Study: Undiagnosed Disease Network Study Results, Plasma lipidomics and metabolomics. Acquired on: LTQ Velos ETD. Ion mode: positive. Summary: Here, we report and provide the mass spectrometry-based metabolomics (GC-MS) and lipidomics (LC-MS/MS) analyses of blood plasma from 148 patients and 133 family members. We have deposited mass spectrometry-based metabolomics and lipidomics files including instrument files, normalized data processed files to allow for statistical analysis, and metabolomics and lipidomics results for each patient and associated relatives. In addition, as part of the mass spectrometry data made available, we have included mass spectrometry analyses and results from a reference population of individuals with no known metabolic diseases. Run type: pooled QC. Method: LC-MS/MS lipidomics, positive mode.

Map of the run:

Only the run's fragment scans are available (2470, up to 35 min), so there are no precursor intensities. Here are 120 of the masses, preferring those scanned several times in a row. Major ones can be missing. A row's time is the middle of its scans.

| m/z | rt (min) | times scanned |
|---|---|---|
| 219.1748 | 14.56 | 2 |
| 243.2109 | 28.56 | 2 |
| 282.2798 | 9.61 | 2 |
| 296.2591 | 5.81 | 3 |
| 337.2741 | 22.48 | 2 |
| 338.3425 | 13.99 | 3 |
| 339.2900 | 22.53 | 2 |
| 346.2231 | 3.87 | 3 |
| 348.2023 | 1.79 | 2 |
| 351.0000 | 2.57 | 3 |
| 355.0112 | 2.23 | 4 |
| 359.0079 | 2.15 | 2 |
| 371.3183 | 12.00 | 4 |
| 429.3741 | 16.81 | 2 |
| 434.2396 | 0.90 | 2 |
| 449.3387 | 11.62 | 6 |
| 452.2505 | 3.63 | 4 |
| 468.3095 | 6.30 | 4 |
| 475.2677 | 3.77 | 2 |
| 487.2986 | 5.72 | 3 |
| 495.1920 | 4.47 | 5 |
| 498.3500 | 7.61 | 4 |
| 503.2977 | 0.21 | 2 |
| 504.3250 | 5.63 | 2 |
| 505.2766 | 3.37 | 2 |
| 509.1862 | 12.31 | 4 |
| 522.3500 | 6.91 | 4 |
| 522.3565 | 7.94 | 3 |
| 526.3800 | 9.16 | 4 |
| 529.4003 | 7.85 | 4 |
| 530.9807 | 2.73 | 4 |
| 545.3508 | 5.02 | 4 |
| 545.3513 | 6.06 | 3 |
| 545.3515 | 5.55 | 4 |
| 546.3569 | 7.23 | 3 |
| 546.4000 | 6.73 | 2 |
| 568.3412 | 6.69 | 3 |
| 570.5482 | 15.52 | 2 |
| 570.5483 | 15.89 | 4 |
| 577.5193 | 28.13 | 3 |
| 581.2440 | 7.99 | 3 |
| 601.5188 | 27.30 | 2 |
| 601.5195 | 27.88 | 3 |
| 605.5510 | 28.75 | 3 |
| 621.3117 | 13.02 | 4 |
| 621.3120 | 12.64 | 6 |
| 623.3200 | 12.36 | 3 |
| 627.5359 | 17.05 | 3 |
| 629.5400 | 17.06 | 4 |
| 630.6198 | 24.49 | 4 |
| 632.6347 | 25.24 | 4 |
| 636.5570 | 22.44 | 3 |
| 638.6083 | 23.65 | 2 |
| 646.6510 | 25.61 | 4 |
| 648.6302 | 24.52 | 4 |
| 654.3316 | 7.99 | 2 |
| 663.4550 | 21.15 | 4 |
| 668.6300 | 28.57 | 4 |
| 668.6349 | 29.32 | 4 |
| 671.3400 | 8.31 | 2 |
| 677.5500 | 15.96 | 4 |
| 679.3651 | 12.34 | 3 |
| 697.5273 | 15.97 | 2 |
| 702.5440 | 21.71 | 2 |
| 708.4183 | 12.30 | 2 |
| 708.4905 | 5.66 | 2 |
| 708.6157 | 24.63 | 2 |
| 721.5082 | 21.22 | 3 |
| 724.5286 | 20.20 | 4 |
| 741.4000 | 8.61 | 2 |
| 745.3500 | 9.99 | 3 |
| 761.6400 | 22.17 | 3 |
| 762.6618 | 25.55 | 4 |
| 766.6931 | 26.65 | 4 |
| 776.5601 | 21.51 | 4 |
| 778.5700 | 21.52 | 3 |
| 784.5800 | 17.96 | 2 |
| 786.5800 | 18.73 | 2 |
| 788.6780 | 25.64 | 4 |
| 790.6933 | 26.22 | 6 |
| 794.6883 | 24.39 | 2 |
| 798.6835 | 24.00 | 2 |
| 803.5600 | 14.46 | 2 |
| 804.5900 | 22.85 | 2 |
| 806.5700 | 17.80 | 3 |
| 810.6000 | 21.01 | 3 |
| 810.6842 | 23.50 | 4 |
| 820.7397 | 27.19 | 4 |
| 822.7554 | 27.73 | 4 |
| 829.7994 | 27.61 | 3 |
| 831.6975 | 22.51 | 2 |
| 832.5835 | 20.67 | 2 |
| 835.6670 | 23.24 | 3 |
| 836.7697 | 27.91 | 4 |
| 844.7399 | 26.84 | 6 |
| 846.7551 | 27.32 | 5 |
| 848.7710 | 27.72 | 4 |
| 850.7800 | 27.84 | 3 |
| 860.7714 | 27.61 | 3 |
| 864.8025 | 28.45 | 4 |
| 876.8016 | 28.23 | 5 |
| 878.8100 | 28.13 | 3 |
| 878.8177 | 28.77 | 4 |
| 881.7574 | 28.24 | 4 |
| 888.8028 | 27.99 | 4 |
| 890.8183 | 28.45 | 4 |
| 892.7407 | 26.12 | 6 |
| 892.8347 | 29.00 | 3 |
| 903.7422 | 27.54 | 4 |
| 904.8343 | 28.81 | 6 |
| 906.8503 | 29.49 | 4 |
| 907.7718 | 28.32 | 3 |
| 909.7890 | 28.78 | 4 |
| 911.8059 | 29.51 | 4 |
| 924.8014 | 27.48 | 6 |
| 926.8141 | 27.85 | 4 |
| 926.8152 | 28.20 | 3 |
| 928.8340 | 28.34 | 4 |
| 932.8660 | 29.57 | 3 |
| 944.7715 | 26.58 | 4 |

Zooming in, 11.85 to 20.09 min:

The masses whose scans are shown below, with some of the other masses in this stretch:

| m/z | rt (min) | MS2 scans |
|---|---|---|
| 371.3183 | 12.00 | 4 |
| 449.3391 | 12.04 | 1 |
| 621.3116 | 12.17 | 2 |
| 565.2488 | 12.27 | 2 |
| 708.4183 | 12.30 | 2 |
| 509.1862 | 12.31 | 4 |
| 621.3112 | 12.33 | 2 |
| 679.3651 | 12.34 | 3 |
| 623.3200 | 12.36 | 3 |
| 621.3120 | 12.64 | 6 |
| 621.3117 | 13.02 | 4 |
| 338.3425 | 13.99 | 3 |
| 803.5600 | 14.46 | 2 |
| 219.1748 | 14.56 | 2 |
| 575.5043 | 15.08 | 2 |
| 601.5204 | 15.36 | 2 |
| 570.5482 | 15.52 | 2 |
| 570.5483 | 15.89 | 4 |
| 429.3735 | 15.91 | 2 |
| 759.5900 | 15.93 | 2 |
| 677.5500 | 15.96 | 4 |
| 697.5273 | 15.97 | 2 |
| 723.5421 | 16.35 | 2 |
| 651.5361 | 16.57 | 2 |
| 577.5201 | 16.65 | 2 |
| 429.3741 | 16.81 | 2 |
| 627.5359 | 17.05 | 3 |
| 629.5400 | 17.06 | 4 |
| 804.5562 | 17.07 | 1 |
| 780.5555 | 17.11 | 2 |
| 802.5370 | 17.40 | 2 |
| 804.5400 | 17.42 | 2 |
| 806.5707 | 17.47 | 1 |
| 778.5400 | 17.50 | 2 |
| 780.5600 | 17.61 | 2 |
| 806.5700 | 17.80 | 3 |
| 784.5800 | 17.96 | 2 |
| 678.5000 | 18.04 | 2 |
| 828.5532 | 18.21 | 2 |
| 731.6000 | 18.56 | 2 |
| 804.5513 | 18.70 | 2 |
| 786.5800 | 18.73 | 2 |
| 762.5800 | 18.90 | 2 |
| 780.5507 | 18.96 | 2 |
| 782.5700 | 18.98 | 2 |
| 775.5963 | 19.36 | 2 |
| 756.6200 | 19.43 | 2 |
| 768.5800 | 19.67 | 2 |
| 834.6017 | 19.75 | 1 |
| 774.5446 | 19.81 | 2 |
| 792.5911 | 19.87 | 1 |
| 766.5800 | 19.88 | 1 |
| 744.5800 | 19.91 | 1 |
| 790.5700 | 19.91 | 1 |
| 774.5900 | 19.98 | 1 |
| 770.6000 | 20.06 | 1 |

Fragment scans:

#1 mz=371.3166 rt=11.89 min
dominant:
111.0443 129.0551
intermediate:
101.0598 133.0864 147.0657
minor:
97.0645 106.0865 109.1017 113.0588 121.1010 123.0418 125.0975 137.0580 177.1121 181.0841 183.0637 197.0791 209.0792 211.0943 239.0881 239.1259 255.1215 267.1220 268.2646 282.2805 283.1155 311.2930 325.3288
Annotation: [M+H]+ of C22H42O4; best candidate, uncertain: Di(2-ethylhexyl) adipate, CCCCC(CC)COC(=O)CCCCC(=O)OCC(CC)CCCC.
Candidates for C22H42O4 [M+H]+, with the chance of each:
Di(2-ethylhexyl) adipate, CCCCC(CC)COC(=O)CCCCC(=O)OCC(CC)CCCC (67%)
Dioctyl adipate, CCCCCCCCOC(=O)CCCCC(=O)OCCCCCCCC (11%)
other (22%)
Fragment ions:
101.0598 C5H9O2+
111.0443 C6H7O2+
129.0551 C6H9O3+
147.0657 C6H11O4+

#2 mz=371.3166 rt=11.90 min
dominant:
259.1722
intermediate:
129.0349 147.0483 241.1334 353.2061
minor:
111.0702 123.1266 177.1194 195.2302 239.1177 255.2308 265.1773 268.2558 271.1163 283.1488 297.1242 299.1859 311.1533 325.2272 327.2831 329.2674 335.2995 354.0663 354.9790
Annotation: The ion is C22H43O4+. A better scan would help confirm this. Much of the strong signal is not assigned to this ion.

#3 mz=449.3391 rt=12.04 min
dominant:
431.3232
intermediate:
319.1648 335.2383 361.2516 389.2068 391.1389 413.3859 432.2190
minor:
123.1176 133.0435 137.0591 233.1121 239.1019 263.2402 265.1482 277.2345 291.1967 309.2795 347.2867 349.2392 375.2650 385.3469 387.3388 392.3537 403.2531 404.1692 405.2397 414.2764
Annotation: Tentative composition C26H45N2O4+. A better scan would help confirm this.

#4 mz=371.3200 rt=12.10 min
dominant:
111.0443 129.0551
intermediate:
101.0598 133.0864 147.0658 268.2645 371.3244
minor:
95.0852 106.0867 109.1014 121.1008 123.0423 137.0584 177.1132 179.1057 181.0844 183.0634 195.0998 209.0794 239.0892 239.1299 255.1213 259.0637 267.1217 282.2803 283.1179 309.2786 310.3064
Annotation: Reads as siloxane background ion. A better scan would help confirm this.

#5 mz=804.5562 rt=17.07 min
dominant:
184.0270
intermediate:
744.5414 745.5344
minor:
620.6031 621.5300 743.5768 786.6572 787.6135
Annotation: Tentative composition C46H79NO8P+. A better scan would help confirm this.

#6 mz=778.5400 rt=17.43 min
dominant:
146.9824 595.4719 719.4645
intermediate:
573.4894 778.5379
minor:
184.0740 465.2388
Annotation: Tentative composition C42H78NNaO8P+.
Fragment ions:
146.9824 C2H5NaO4P+
719.4645 C39H69NaO8P+ (C3H9N lost)
778.5379 C42H78NNaO8P+ (precursor)

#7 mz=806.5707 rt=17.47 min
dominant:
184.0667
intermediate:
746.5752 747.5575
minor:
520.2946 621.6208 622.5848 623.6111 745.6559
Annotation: Tentative composition C46H81NO8P+. Much of the strong signal is not assigned to this ion.

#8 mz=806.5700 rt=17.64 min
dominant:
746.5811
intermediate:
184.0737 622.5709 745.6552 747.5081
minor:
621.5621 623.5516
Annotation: The ion is C46H81NO8P+.

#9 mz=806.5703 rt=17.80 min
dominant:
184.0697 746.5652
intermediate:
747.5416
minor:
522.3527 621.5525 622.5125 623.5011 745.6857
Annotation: Tentative composition C46H81NO8P+.

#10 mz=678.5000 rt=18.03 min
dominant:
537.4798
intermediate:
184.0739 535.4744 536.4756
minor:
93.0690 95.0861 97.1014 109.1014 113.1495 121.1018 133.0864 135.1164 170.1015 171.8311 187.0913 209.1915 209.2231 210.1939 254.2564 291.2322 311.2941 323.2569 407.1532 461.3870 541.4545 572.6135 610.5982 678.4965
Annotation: Losses from the precursor: C2H8NO4P to 537.4798. Fragments with one fitting formula: 109.1014 C8H13+.

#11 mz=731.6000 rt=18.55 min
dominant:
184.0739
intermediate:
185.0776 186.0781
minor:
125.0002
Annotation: A weak lead: SM 36:2;O2, C41H81N2O6P, [M+H]+. What was isolated is the M+2 isotope of that ion.

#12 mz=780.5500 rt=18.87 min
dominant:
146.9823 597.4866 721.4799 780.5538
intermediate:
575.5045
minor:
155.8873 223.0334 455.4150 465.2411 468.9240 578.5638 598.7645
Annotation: Ion C42H80NNaO8P+, likely [M+Na]+ of C42H80NO8P; structure open. Likely class: Glycerophospholipids.
Fragment ions:
146.9823 C2H5NaO4P+
721.4799 C39H71NaO8P+ (C3H9N lost)
780.5538 C42H80NNaO8P+ (precursor)

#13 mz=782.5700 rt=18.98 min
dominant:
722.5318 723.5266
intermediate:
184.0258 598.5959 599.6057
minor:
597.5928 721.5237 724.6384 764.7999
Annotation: Tentative composition C44H81NO8P+.

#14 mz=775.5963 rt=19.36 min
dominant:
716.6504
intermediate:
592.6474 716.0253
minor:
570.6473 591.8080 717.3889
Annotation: Tentative composition C42H84N2O8P+. A better scan would help confirm this. Much of the strong signal is not assigned to this ion.

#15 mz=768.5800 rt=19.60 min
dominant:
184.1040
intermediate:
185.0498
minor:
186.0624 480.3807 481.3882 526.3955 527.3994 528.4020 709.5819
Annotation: Tentative composition C44H81NO7P+. What was isolated is the M+2 isotope of that ion.

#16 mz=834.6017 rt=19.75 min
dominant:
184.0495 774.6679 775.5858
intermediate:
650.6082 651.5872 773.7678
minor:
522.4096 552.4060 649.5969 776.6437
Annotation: Tentative composition C48H85NO8P+. A better scan would help confirm this.
Fragment ions:
650.6082 C41H80NO4+ (C7H5O4P lost)
651.5872 C41H80O3P+ (C7H5NO5 lost)
775.5858 C46H82NO6P+•

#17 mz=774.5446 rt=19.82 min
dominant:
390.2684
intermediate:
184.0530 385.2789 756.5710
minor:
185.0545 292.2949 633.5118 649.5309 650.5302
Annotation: Tentative composition C45H77NO7P+. A better scan would help confirm this.
Fragment ions:
385.2789 C28H35N+•

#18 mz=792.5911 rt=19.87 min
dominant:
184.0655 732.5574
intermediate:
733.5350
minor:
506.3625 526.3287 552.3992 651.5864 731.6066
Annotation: Tentative composition C46H83NO7P+. Likely class: Glycerophospholipids.
Fragment ions:
526.3287 C28H49NO6P+

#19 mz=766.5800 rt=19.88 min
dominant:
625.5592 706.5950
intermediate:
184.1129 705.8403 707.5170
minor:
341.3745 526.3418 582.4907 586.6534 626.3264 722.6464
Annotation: A weak lead: PC 36:3, C44H82NO8P, [M+H-H2O]+. A better scan would help confirm this.
Fragment ions:
184.1129 C13H14N+
625.5592 C42H73O3+ (C2H8NO4P lost)

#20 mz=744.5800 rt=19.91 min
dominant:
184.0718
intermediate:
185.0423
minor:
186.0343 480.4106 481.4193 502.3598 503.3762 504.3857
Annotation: Tentative composition C42H81NO7P+. What was isolated is the M+2 isotope of that ion.

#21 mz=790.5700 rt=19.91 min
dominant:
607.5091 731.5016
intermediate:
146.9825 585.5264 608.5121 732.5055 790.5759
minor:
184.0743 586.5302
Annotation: Ion C44H82NNaO7P+, likely [M+Na]+ of C44H82NO7P; structure open. Likely class: Glycerophospholipids.
Fragment ions:
146.9825 C2H5NaO4P+
585.5264 C39H69O3+
731.5016 C41H73NaO7P+ (C3H9N lost)
790.5759 C44H82NNaO7P+ (precursor)

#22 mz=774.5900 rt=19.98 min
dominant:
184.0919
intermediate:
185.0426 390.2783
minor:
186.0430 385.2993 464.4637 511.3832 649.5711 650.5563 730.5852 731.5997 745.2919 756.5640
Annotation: Tentative composition C46H80NO8+. A better scan would help confirm this. Much of the strong signal is not assigned to this ion.

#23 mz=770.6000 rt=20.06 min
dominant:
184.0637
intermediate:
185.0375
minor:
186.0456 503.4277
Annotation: Tentative composition C44H83NO7P+. What was isolated is the M+2 isotope of that ion.

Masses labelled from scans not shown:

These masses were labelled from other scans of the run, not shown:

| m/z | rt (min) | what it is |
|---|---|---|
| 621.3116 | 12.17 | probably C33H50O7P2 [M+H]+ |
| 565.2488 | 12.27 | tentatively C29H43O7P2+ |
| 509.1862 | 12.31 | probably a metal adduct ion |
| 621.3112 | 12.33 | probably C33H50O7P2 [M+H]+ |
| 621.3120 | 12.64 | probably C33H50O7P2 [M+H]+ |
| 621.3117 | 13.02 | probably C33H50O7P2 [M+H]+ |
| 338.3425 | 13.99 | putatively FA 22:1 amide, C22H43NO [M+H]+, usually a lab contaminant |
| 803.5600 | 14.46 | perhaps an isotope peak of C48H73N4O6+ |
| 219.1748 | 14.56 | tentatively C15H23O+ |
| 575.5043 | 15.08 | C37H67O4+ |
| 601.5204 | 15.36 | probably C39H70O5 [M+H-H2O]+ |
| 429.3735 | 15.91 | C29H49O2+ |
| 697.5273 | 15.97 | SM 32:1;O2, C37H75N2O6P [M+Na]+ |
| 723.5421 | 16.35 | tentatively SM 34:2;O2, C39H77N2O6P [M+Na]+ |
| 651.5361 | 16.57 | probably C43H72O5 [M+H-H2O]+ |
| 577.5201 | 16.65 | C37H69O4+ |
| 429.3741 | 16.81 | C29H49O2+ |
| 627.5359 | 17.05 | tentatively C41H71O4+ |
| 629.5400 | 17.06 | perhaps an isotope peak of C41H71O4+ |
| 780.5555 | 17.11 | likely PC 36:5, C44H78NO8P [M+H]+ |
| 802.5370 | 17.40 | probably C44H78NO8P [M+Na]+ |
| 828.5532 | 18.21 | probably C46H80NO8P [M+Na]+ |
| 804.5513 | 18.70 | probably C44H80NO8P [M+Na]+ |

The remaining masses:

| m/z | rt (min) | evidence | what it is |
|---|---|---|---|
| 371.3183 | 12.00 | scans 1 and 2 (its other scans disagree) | tentatively Di(2-ethylhexyl) adipate, C22H42O4 [M+H]+, usually a lab contaminant |
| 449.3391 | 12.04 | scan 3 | tentatively C26H45N2O4+ |
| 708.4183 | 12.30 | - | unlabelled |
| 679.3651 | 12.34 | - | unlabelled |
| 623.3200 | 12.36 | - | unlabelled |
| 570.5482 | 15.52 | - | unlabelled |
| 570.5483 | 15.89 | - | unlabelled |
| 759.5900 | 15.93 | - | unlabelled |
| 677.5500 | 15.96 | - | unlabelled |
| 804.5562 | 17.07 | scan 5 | tentatively C46H79NO8P+ |
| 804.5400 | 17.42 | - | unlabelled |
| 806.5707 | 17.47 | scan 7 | tentatively C46H81NO8P+ (the spectrum may be mixed) |
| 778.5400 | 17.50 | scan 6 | tentatively C42H78NNaO8P+ |
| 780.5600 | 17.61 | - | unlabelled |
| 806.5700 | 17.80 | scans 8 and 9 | probably C46H81NO8P+ |
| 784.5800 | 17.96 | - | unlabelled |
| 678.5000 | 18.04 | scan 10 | unlabelled |
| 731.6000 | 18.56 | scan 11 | perhaps an isotope peak of C41H82N2O6P+ |
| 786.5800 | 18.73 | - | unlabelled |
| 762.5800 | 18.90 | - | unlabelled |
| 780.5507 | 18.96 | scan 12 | probably C42H80NO8P [M+Na]+ |
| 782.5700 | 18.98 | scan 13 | tentatively C44H81NO8P+ |
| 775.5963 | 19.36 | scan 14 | tentatively C42H84N2O8P+ (the spectrum may be mixed) |
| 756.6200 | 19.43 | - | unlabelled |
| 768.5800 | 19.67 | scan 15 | perhaps an isotope peak of C44H81NO7P+ |
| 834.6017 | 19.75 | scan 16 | tentatively C48H85NO8P+ |
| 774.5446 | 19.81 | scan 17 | tentatively C45H77NO7P+ |
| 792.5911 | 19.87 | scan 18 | tentatively C46H83NO7P+ |
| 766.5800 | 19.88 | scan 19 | tentatively PC 36:3, C44H82NO8P [M+H-H2O]+ |
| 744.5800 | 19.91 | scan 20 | perhaps an isotope peak of C42H81NO7P+ |
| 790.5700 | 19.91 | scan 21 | probably C44H82NO7P [M+Na]+ |
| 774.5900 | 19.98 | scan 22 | tentatively C46H80NO8+ (the spectrum may be mixed) |
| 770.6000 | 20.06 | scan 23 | perhaps an isotope peak of C44H83NO7P+ |